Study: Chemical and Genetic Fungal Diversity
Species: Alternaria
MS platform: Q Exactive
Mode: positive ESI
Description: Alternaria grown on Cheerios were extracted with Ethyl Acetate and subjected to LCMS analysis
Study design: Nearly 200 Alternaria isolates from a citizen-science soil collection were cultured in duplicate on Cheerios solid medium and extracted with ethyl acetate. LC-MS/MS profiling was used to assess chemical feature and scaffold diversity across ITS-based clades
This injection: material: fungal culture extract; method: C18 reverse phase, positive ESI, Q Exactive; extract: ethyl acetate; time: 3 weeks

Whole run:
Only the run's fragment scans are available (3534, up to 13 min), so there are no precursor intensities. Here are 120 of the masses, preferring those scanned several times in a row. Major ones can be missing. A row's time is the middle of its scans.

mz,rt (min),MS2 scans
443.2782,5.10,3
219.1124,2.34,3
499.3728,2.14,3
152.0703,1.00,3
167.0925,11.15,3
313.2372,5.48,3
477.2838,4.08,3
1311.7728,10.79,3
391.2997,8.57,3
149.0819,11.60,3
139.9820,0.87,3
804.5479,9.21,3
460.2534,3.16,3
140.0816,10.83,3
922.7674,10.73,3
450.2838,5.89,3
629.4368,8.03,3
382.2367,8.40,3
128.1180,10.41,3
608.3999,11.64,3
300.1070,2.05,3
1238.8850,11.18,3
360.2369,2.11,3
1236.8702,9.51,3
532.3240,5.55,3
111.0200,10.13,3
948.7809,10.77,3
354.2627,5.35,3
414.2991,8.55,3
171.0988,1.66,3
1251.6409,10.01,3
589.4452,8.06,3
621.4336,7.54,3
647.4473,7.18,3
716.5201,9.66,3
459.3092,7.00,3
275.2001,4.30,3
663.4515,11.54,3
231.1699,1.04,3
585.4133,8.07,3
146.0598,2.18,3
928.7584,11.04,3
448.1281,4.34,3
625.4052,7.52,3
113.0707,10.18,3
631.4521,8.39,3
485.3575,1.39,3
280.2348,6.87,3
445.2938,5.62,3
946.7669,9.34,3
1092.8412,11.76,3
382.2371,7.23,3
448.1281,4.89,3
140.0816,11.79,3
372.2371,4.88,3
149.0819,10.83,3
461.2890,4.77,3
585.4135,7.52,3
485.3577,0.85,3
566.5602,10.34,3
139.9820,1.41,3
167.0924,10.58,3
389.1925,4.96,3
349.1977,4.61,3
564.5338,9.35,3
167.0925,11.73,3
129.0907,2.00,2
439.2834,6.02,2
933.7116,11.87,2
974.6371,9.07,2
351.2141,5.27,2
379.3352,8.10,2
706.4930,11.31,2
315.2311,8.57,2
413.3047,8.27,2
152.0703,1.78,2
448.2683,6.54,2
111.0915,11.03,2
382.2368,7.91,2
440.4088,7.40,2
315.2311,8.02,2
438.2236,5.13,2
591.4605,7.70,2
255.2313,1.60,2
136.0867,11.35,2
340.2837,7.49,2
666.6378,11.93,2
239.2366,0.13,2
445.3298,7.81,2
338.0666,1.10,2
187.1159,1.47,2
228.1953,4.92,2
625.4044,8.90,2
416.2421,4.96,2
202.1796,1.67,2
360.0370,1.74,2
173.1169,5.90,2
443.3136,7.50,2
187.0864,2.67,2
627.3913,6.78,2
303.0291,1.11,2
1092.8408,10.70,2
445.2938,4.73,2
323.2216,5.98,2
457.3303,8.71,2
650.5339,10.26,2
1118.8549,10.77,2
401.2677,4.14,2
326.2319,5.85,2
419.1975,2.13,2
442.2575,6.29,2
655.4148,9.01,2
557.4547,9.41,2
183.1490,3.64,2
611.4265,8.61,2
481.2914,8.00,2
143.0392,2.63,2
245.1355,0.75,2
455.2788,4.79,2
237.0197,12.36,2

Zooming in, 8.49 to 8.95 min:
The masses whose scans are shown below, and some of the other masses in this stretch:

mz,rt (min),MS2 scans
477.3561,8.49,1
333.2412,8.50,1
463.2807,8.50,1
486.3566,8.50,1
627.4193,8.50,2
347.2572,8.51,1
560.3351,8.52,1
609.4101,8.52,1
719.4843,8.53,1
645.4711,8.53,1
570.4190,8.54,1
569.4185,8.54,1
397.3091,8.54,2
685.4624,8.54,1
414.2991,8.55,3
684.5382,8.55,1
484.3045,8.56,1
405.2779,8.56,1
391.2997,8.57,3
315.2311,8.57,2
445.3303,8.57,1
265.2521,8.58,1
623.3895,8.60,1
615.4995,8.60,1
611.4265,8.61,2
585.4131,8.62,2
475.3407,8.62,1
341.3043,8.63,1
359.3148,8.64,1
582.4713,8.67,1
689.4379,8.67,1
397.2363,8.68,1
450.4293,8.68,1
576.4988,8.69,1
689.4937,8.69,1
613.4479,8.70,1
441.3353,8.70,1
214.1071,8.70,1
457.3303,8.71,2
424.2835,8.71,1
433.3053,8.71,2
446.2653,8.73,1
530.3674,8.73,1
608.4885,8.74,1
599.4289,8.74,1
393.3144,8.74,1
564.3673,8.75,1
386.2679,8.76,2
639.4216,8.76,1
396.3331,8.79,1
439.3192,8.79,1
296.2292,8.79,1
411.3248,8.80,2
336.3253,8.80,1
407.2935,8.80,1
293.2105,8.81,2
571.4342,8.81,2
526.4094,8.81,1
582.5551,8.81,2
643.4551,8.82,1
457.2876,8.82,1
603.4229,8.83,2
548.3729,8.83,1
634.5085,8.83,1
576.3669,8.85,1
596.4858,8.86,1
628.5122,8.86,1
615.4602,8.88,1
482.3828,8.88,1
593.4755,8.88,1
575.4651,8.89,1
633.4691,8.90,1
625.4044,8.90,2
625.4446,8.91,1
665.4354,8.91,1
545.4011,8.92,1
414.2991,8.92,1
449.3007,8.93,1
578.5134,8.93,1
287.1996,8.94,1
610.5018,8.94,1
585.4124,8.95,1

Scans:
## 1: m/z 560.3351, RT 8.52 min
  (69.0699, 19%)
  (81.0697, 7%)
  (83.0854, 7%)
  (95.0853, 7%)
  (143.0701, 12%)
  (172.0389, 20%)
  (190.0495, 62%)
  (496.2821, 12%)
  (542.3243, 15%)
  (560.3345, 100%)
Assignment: Precursor loses H2O to 542.3243. Ranked ion formulas (unconfirmed): C35H46NO5+ 0.88. If C35H46NO5+: fragments: 542.3243 C35H44NO4+, 496.2821 C33H38NO3+, 190.0495 C10H8NO3+, 172.0389 C10H6NO2+, 143.0701 C7H11O3+, 95.0853 C7H11+, 83.0854 C6H11+, 81.0697 C6H9+, 69.0699 C5H9+. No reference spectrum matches.

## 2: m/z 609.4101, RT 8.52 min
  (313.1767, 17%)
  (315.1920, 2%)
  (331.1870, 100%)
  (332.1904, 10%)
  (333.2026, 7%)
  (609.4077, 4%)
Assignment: Best ion formula, uncertain: C36H58NaO6+.
Peaks: 313.1767 C18H26NaO3+; 331.1870 C18H28NaO4+; 333.2026 C18H30NaO4+; 609.4077 C36H58NaO6+ precursor

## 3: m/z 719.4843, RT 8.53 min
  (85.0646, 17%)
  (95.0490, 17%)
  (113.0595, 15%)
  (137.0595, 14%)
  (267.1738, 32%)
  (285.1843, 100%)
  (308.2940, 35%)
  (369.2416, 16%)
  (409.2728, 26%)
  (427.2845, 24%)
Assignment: Fragments with one fitting formula: 137.0595 C8H9O2+, 113.0595 C6H9O2+, 95.0490 C6H7O+, 85.0646 C5H9O+. Ranked ion formulas (unconfirmed): C40H67N2O9+ 0.46. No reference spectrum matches.

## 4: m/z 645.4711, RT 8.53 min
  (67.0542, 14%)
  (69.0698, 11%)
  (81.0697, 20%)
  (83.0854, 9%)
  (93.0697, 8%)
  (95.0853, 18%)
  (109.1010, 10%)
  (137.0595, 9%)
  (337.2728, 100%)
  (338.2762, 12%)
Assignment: Best ion formula, uncertain: C39H65O7+.
Peaks: 67.0542 C5H7+; 69.0698 C5H9+; 81.0697 C6H9+; 83.0854 C6H11+; 93.0697 C7H9+; 95.0853 C7H11+; 109.1010 C8H13+; 137.0595 C8H9O2+; 337.2728 C21H37O3+

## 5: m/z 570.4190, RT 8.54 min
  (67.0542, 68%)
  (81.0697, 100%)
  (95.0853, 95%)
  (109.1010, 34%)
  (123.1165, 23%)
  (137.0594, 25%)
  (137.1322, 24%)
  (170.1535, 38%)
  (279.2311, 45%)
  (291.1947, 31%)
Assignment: Fragments with one fitting formula: 170.1535 C10H20NO+, 137.1322 C10H17+, 137.0594 C8H9O2+, 123.1165 C9H15+, 109.1010 C8H13+, 95.0853 C7H11+, 81.0697 C6H9+, 67.0542 C5H7+. Ranked ion formulas (unconfirmed): C28H60NO10+ 0.32. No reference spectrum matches.

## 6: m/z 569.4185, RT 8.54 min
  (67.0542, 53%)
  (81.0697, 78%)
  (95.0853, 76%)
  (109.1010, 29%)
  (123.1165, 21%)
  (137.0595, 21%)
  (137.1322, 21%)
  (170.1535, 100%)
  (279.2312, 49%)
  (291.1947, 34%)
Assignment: Fragments with one fitting formula: 170.1535 C10H20NO+, 137.1322 C10H17+, 137.0595 C8H9O2+, 123.1165 C9H15+, 109.1010 C8H13+, 95.0853 C7H11+, 81.0697 C6H9+, 67.0542 C5H7+. No formula scored well. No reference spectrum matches.

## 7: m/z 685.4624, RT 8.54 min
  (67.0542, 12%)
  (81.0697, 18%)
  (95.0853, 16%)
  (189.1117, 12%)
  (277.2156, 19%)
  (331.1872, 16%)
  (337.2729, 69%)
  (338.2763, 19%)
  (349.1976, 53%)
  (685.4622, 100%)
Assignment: Fragments with one fitting formula: 95.0853 C7H11+, 81.0697 C6H9+, 67.0542 C5H7+. Ranked ion formulas (unconfirmed): C39H66NaO8+ 0.11. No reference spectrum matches.

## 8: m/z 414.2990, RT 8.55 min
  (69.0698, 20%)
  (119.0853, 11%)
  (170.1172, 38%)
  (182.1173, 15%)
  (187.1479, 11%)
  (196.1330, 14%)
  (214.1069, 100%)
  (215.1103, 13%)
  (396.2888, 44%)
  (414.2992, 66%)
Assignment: C26H40NO3+; most likely C26H39NO3 as [M+H]+. No structure assigned.
Peaks: 69.0698 C5H9+; 119.0853 C9H11+; 170.1172 C9H16NO2+; 182.1173 C10H16NO2+; 187.1479 C14H19+; 196.1330 C11H18NO2+; 396.2888 C26H38NO2+ loss of H2O; 414.2992 C26H40NO3+ precursor
Possible structures for C26H39NO3 [M+H]+ (probability): CC=C(C)C1C=CC2CC(C)CC(C)C2C1C(O)=C1C(=O)C(C(C)CC)N(C)C1=O: 0.28; Trichobotrysin E, CC=C(C)C1C(C)=CC2CCCC(C)C2C1C(O)=C1C(=O)C(C(C)CC)N(C)C1=O: 0.17; other: 0.55

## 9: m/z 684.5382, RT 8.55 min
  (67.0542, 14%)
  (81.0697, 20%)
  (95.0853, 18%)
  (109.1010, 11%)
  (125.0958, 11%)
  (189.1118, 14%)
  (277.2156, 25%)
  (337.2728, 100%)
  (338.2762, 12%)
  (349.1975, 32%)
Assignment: Best ion formula, uncertain: C39H74NO8+. This scan alone may not settle the call.
Peaks: 67.0542 C5H7+; 81.0697 C6H9+; 95.0853 C7H11+; 109.1010 C8H13+; 125.0958 C8H13O+; 189.1118 C9H17O4+; 277.2156 C18H29O2+; 337.2728 C21H37O3+

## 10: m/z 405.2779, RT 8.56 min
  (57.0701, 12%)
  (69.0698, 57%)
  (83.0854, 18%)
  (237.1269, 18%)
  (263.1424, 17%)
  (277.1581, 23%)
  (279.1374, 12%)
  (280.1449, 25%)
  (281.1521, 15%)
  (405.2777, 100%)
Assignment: Best ion formula, uncertain: C28H37O2+.
Peaks: 57.0701 C4H9+; 69.0698 C5H9+; 83.0854 C6H11+; 237.1269 C17H17O+ loss of C11H20O; 263.1424 C19H19O+ loss of C9H18O; 277.1581 C20H21O+ loss of C8H16O; 279.1374 C19H19O2+ loss of C9H18; 280.1449 C19H20O2+•; 281.1521 C19H21O2+ loss of C9H16; 405.2777 C28H37O2+ precursor

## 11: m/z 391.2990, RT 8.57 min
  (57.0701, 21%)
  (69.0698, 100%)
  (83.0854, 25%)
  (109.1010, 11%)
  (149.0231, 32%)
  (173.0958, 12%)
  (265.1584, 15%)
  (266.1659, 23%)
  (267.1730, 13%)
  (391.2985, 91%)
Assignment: Best ion formula, uncertain: C28H39O+. May be an in-source fragment.
Peaks: 57.0701 C4H9+; 69.0698 C5H9+; 83.0854 C6H11+; 109.1010 C8H13+; 173.0958 C12H13O+; 265.1584 C19H21O+ loss of C9H18; 266.1659 C19H22O+•; 267.1730 C19H23O+ loss of C9H16; 391.2985 C28H39O+ precursor

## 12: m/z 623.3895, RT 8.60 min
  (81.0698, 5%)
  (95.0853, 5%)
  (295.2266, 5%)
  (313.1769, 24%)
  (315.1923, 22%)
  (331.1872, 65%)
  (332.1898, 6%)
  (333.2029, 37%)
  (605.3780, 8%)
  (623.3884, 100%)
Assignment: Precursor loses H2O to 605.3780. Fragments with one fitting formula: 95.0853 C7H11+, 81.0698 C6H9+. No formula scored well. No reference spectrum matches.

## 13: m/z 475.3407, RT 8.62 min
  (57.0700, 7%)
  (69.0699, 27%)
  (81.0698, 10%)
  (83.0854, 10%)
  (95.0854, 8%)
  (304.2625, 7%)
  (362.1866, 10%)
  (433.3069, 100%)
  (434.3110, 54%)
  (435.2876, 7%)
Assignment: Best ion formula, uncertain: C29H47O5+. Much of the strong signal is not assigned to this ion.

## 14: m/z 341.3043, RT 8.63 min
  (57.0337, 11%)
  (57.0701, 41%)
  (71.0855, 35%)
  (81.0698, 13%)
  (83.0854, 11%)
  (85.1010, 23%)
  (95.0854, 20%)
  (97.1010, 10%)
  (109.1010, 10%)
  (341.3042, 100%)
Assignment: Likely the lipid MG 18:0 (C21H42O4, [M+H-H2O]+).
Peaks: 57.0337 C3H5O+; 57.0701 C4H9+; 71.0855 C5H11+; 81.0698 C6H9+; 83.0854 C6H11+; 85.1010 C6H13+; 95.0854 C7H11+; 97.1010 C7H13+; 109.1010 C8H13+; 341.3042 C21H41O3+ precursor

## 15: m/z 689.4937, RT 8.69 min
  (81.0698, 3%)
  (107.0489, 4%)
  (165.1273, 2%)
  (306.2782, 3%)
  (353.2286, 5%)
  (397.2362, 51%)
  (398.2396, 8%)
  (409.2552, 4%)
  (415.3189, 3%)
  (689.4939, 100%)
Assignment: Best ion formula, uncertain: C39H70NaO8+. The call may need more than this one scan.

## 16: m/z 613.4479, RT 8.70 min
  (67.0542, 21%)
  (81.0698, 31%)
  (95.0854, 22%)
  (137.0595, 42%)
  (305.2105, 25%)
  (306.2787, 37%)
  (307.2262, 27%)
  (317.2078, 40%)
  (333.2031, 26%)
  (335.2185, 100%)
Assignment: Fragments with one fitting formula: 137.0595 C8H9O2+, 95.0854 C7H11+, 81.0698 C6H9+, 67.0542 C5H7+. No formula scored well. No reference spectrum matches.

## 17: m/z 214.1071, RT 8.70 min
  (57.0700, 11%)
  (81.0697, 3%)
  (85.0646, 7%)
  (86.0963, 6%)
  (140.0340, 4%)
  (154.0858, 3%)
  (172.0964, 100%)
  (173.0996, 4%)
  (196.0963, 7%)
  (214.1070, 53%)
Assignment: Composition C10H16NO4+; not identified further.
Peaks: 57.0700 C4H9+ loss of C6H7NO4; 85.0646 C5H9O+ loss of C5H7NO3; 86.0963 C5H12N+ loss of C5H4O4; 172.0964 C8H14NO3+ loss of C2H2O; 196.0963 C10H14NO3+ loss of H2O; 214.1070 C10H16NO4+ precursor

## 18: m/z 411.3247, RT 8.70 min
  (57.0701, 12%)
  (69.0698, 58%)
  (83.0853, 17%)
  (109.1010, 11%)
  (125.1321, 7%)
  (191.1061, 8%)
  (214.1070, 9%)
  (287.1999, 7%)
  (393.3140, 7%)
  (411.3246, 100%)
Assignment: C28H43O2+; most likely C28H42O2 as [M+H]+. No structure assigned.
Peaks: 57.0701 C4H9+; 69.0698 C5H9+; 83.0853 C6H11+; 109.1010 C8H13+; 125.1321 C9H17+; 191.1061 C12H15O2+; 287.1999 C19H27O2+ loss of C9H16; 393.3140 C28H41O+ loss of H2O; 411.3246 C28H43O2+ precursor
Possible structures for C28H42O2 [M+H]+ (probability): cyathisterone, CC(C)C(C)C=CC(C)C1CCC2C3=CC(=O)C4CC(=O)CCC4(C)C3CCC21C: 0.08; CC(C)C(C)C=CC(C)C1CCC2C3=CC=C4CC(O)CCC4(C)C3C(=O)CC21C: 0.04; other: 0.88

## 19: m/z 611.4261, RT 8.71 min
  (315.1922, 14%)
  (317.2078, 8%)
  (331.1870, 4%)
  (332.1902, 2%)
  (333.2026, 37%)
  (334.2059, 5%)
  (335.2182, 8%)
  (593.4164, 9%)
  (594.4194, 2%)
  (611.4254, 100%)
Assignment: Precursor loses H2O to 593.4164. Ranked ion formulas (unconfirmed): C34H63N2O3S2+ 0.29. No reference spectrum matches.

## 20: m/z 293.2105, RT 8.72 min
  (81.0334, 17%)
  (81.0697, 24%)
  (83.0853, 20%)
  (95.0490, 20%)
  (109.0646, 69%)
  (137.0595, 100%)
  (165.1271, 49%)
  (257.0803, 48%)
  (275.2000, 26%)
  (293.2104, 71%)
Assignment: Composition C18H29O3+; not identified further.
Peaks: 81.0334 C5H5O+; 81.0697 C6H9+; 83.0853 C6H11+; 95.0490 C6H7O+ loss of C12H22O2; 109.0646 C7H9O+ loss of C11H20O2; 137.0595 C8H9O2+ loss of C10H20O; 165.1271 C11H17O+ loss of C7H12O2; 275.2000 C18H27O2+ loss of H2O; 293.2104 C18H29O3+ precursor

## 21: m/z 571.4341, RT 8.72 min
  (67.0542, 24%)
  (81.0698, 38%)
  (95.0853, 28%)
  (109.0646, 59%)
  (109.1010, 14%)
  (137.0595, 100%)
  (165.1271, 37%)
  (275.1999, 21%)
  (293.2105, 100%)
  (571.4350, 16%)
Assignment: Composition C36H59O5+; not identified further.
Peaks: 67.0542 C5H7+; 81.0698 C6H9+; 95.0853 C7H11+; 109.0646 C7H9O+; 109.1010 C8H13+; 137.0595 C8H9O2+; 165.1271 C11H17O+; 275.1999 C18H27O2+; 293.2105 C18H29O3+; 571.4350 C36H59O5+ precursor

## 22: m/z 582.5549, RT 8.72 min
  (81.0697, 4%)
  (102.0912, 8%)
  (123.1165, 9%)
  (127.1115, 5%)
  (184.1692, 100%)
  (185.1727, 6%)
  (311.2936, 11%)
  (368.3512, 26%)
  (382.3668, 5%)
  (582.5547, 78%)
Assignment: Best ion formula, uncertain: C35H72N3O3+. This scan alone may not settle the call.
Peaks: 81.0697 C6H9+; 102.0912 C5H12NO+; 123.1165 C9H15+; 127.1115 C8H15O+; 184.1692 C11H22NO+; 311.2936 C20H39O2+; 368.3512 C23H46NO2+; 382.3668 C24H48NO2+; 582.5547 C35H72N3O3+ precursor

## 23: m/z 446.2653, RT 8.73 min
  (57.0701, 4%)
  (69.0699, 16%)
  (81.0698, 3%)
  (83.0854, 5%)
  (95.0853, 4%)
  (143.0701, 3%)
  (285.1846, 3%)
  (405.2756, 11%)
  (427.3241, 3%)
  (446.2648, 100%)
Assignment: C27H37NNaO3+; most likely C27H37NO3 as [M+Na]+. No structure assigned. This ion alone may not settle the call.
Peaks: 57.0701 C4H9+; 69.0699 C5H9+; 81.0698 C6H9+; 83.0854 C6H11+; 95.0853 C7H11+; 143.0701 C7H11O3+; 285.1846 C19H25O2+ loss of C8H12NNaO; 446.2648 C27H37NNaO3+ precursor

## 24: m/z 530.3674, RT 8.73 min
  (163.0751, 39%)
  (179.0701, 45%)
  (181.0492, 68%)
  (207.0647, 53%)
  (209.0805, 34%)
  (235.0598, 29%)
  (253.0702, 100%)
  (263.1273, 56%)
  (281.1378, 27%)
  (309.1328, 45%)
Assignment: C28H52NO8+; most likely C28H48O8 as [M+NH4]+. No structure assigned.
Peaks: 163.0751 C10H11O2+; 179.0701 C10H11O3+; 181.0492 C9H9O4+; 207.0647 C11H11O4+; 209.0805 C11H13O4+; 235.0598 C12H11O5+; 253.0702 C12H13O6+; 263.1273 C15H19O4+; 281.1378 C15H21O5+

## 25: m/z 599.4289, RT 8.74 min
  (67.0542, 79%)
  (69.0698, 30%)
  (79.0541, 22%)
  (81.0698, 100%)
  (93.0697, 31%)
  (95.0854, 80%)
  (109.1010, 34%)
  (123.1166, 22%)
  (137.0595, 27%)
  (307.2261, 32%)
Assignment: Best ion formula, uncertain: C35H60NaO6+. This scan alone may not settle the call.
Peaks: 67.0542 C5H7+; 69.0698 C5H9+; 79.0541 C6H7+; 81.0698 C6H9+; 93.0697 C7H9+; 95.0854 C7H11+; 109.1010 C8H13+; 123.1166 C9H15+; 137.0595 C8H9O2+; 307.2261 C19H31O3+

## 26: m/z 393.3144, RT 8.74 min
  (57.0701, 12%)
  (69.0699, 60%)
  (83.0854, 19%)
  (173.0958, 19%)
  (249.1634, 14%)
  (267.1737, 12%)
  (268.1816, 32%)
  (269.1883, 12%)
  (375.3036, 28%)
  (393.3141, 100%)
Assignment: Composition C28H41O+; not identified further. Likely class: Steroids and steroid derivatives.
Peaks: 57.0701 C4H9+; 69.0699 C5H9+; 83.0854 C6H11+; 173.0958 C12H13O+; 249.1634 C19H21+ loss of C9H20O; 267.1737 C19H23O+ loss of C9H18; 268.1816 C19H24O+•; 375.3036 C28H39+ loss of H2O; 393.3141 C28H41O+ precursor

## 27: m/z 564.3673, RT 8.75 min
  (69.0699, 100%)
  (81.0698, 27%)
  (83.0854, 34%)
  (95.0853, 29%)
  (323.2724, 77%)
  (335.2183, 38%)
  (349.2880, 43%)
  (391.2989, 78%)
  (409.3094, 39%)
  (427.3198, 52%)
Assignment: The ion is best explained as C35H50NO5+.
Peaks: 69.0699 C5H9+; 81.0698 C6H9+; 83.0854 C6H11+; 95.0853 C7H11+; 323.2724 C24H35+; 349.2880 C26H37+; 391.2989 C28H39O+ loss of C7H11NO4; 409.3094 C28H41O2+ loss of C7H9NO3; 427.3198 C28H43O3+ loss of C7H7NO2

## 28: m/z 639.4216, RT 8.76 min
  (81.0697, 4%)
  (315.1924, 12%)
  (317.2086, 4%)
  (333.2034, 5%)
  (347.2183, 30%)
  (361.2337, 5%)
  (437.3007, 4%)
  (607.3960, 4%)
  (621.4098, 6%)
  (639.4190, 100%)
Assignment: Best ion formula, uncertain: C37H60NaO7+. This ion alone may not settle the call.
Peaks: 81.0697 C6H9+; 315.1924 C18H28NaO3+; 317.2086 C18H30NaO3+; 333.2034 C18H30NaO4+; 347.2183 C19H32NaO4+; 361.2337 C20H34NaO4+; 437.3007 C27H42NaO3+; 607.3960 C36H56NaO6+ loss of CH4O; 621.4098 C37H58NaO6+ loss of H2O; 639.4190 C37H60NaO7+ precursor

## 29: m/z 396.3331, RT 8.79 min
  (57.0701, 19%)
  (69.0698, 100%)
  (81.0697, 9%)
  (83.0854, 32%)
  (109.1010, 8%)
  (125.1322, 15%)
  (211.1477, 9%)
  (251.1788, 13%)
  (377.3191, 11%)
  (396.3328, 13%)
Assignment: Best ion formula, uncertain: C28H43O+. Likely class: Steroids and steroid derivatives. What was isolated is the M+1 isotope of that ion.

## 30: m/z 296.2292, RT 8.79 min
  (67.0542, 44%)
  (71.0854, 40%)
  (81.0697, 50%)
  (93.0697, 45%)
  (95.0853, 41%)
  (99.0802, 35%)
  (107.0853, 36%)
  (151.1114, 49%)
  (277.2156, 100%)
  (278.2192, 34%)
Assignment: C18H31O3+; most likely C18H30O3 as [M+H]+. No structure assigned. What was isolated is the M+1 isotope of that ion.

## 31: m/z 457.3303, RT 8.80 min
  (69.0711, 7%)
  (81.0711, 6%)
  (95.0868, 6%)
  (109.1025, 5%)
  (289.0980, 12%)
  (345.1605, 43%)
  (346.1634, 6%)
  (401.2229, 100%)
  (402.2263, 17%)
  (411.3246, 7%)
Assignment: Composition C29H45O4+; not identified further. This scan alone may not settle the call. Much of the strong signal is not assigned to this ion.

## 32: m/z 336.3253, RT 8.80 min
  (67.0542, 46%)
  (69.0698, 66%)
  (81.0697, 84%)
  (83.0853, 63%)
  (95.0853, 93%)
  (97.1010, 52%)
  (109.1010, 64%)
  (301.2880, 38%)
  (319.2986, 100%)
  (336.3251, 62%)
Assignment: Tentatively the lipid FA 22:2 amide (C22H41NO, [M+H]+).
Peaks: 67.0542 C5H7+; 69.0698 C5H9+; 81.0697 C6H9+; 83.0853 C6H11+; 95.0853 C7H11+; 97.1010 C7H13+; 109.1010 C8H13+; 301.2880 C22H37+ loss of H2O + NH3; 319.2986 C22H39O+ loss of NH3; 336.3251 C22H42NO+ precursor

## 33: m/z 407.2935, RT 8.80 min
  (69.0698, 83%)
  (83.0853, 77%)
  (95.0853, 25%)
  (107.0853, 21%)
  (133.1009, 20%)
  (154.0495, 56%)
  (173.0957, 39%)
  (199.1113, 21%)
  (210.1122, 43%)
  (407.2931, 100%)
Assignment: Best ion formula, uncertain: C28H39O2+. This scan alone may not settle the call.
Peaks: 69.0698 C5H9+; 83.0853 C6H11+; 95.0853 C7H11+; 107.0853 C8H11+; 133.1009 C10H13+; 173.0957 C12H13O+; 199.1113 C14H15O+; 407.2931 C28H39O2+ precursor

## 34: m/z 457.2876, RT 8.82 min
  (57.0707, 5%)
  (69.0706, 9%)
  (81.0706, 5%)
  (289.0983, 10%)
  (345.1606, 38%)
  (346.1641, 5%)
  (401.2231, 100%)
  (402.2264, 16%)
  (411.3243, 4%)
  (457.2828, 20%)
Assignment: Best ion formula, uncertain: C28H42O3P+. This scan alone may not settle the call.
Peaks: 57.0707 C4H9+; 69.0706 C5H9+; 81.0706 C6H9+; 289.0983 C16H18O3P+ loss of C12H24; 345.1606 C20H26O3P+ loss of C8H16; 401.2231 C24H34O3P+ loss of C4H8; 457.2828 C28H42O3P+ precursor
Possible structures for C28H41O3P [M+H]+ (probability): CC(C)(C)c1cc(C(C)(C)C)c2op(O)oc3c(C(C)(C)C)cc(C(C)(C)C)cc3c2c1: 0.12; other: 0.88

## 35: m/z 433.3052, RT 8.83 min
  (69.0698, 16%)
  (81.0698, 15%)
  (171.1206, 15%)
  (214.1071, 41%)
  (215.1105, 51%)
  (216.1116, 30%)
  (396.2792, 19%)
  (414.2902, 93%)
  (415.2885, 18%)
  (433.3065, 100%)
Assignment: Comes out with scan 18, and together they fit one molecule, C28H42O2, as [M+H]+ there and [M+Na]+ here. Going by this scan only: Composition C25H41N2O4+; not identified further. This ion alone may not settle the call.

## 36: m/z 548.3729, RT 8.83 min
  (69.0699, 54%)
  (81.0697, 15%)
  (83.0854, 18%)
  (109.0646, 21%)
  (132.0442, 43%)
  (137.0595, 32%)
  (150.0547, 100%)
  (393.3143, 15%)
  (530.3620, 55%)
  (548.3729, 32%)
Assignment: Best ion formula, uncertain: C35H50NO4+.
Peaks: 69.0699 C5H9+; 81.0697 C6H9+; 83.0854 C6H11+; 109.0646 C7H9O+; 132.0442 C8H6NO+; 137.0595 C8H9O2+; 150.0547 C8H8NO2+; 393.3143 C28H41O+ loss of C7H9NO3; 530.3620 C35H48NO3+ loss of H2O; 548.3729 C35H50NO4+ precursor

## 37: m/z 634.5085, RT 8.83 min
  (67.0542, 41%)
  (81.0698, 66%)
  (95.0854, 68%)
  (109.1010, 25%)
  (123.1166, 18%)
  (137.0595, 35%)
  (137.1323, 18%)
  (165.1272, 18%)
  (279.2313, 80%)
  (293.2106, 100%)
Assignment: Fragments with one fitting formula: 165.1272 C11H17O+, 137.1323 C10H17+, 137.0595 C8H9O2+, 123.1166 C9H15+, 109.1010 C8H13+, 95.0854 C7H11+, 81.0698 C6H9+, 67.0542 C5H7+. No formula scored well. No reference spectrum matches.

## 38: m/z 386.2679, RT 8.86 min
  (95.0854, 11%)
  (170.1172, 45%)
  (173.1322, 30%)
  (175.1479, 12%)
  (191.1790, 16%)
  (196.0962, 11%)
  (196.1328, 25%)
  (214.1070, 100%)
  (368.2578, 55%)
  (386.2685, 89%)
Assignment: C24H36NO3+; most likely C24H35NO3 as [M+H]+. No structure assigned.
Peaks: 95.0854 C7H11+; 170.1172 C9H16NO2+; 173.1322 C13H17+; 175.1479 C13H19+; 191.1790 C14H23+ loss of C10H13NO3; 196.0962 C10H14NO3+ loss of C14H22; 196.1328 C11H18NO2+ loss of C13H18O; 368.2578 C24H34NO2+ loss of H2O; 386.2685 C24H36NO3+ precursor

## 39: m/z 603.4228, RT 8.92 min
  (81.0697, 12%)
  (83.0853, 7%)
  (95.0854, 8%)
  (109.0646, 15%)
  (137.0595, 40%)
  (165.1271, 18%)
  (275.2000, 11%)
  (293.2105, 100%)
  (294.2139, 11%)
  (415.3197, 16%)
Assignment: Best ion formula, uncertain: C36H59O7+.
Peaks: 81.0697 C6H9+; 83.0853 C6H11+; 95.0854 C7H11+; 109.0646 C7H9O+; 137.0595 C8H9O2+; 165.1271 C11H17O+; 275.2000 C18H27O2+; 293.2105 C18H29O3+; 415.3197 C27H43O3+ loss of C9H16O4

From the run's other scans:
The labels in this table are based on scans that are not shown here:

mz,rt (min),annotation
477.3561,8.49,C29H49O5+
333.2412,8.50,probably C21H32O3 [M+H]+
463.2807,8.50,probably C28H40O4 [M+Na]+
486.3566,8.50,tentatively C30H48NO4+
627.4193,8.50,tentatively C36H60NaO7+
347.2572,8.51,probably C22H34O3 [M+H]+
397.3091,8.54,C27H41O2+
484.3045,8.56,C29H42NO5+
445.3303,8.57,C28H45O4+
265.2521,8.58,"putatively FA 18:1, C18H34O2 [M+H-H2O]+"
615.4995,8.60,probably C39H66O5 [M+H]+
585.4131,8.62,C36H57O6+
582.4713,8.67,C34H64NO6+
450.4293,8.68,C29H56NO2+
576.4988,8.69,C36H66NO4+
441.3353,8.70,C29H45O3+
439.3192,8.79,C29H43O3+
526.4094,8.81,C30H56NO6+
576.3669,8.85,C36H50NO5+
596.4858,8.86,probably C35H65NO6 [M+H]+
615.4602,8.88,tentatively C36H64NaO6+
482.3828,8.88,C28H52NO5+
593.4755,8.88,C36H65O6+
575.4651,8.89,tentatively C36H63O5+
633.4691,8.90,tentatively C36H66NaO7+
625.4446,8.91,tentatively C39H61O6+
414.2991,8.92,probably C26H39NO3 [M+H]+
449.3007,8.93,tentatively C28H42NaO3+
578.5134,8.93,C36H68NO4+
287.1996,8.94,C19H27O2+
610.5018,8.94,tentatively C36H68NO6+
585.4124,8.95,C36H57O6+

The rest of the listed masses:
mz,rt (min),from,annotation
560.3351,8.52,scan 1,unassigned
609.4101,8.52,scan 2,tentatively C36H58NaO6+
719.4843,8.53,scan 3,unassigned
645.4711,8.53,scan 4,tentatively C39H65O7+
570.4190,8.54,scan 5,unassigned
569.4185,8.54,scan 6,unassigned
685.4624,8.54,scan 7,unassigned
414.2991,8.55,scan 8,probably C26H39NO3 [M+H]+
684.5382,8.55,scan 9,tentatively C39H74NO8+
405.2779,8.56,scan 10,tentatively C28H37O2+
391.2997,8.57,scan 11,tentatively C28H39O+
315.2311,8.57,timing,probably [M+H-H2O]+ of the molecule that gives 333.2412 (C21H32O3)
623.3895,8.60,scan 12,unassigned
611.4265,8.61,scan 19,unassigned
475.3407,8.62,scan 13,tentatively C29H47O5+ (the spectrum may be mixed)
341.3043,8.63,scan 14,"likely MG 18:0, C21H42O4 [M+H-H2O]+"
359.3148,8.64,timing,probably [M+H]+ of the molecule that gives 341.3043 (likely MG 18:0)
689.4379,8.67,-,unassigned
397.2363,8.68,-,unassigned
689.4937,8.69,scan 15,tentatively C39H70NaO8+
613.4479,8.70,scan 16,unassigned
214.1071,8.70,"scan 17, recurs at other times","C10H16NO4+ (perhaps background, or a peak's tail)"
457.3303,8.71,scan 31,probably C29H45O4+ (the spectrum may be mixed)
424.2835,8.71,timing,probably [M+H]+ of the molecule that gives 446.2653 (C27H37NO3)
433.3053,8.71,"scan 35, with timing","probably C25H41N2O4+, though it may just be [M+Na]+ of the molecule that gives 411.3248 (C28H42O2)"
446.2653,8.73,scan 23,probably C27H37NO3 [M+Na]+
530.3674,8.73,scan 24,probably C28H48O8 [M+NH4]+
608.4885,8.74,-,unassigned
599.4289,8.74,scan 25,tentatively C35H60NaO6+
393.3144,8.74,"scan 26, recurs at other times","C28H41O+ (perhaps background, or a peak's tail)"
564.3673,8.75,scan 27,C35H50NO5+
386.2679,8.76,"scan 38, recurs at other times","probably C24H35NO3 [M+H]+ (perhaps background, or a peak's tail)"
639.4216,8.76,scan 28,tentatively C37H60NaO7+
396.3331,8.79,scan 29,perhaps an isotope peak of C28H43O+
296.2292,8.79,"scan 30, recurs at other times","perhaps an isotope peak of C18H31O3+ (perhaps background, or a peak's tail)"
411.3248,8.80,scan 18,probably C28H42O2 [M+H]+
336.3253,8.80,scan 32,"tentatively FA 22:2 amide, C22H41NO [M+H]+, usually a lab contaminant"
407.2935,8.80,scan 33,tentatively C28H39O2+
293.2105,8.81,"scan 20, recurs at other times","C18H29O3+ (perhaps background, or a peak's tail)"
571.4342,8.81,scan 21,C36H59O5+
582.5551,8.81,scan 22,tentatively C35H72N3O3+
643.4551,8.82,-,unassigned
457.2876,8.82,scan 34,tentatively C28H42O3P+
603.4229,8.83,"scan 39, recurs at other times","tentatively C36H59O7+ (perhaps background, or a peak's tail)"
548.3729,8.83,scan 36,tentatively C35H50NO4+
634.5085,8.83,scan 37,unassigned
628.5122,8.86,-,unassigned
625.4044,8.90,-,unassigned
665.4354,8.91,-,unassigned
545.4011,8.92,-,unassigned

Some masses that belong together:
- At 8.50 min, 2 masses probably come from one molecule, C21H32O3: 333.2412 [M+H]+ and 315.2311 [M+H-H2O]+.
- At 8.63 min, 2 masses probably come from one molecule, likely MG 18:0 (C21H42O4): 341.3043 [M+H-H2O]+ and 359.3148 [M+H]+.
- At 8.73 min, 2 masses probably come from one molecule, C27H37NO3: 446.2653 [M+Na]+ and 424.2835 [M+H]+.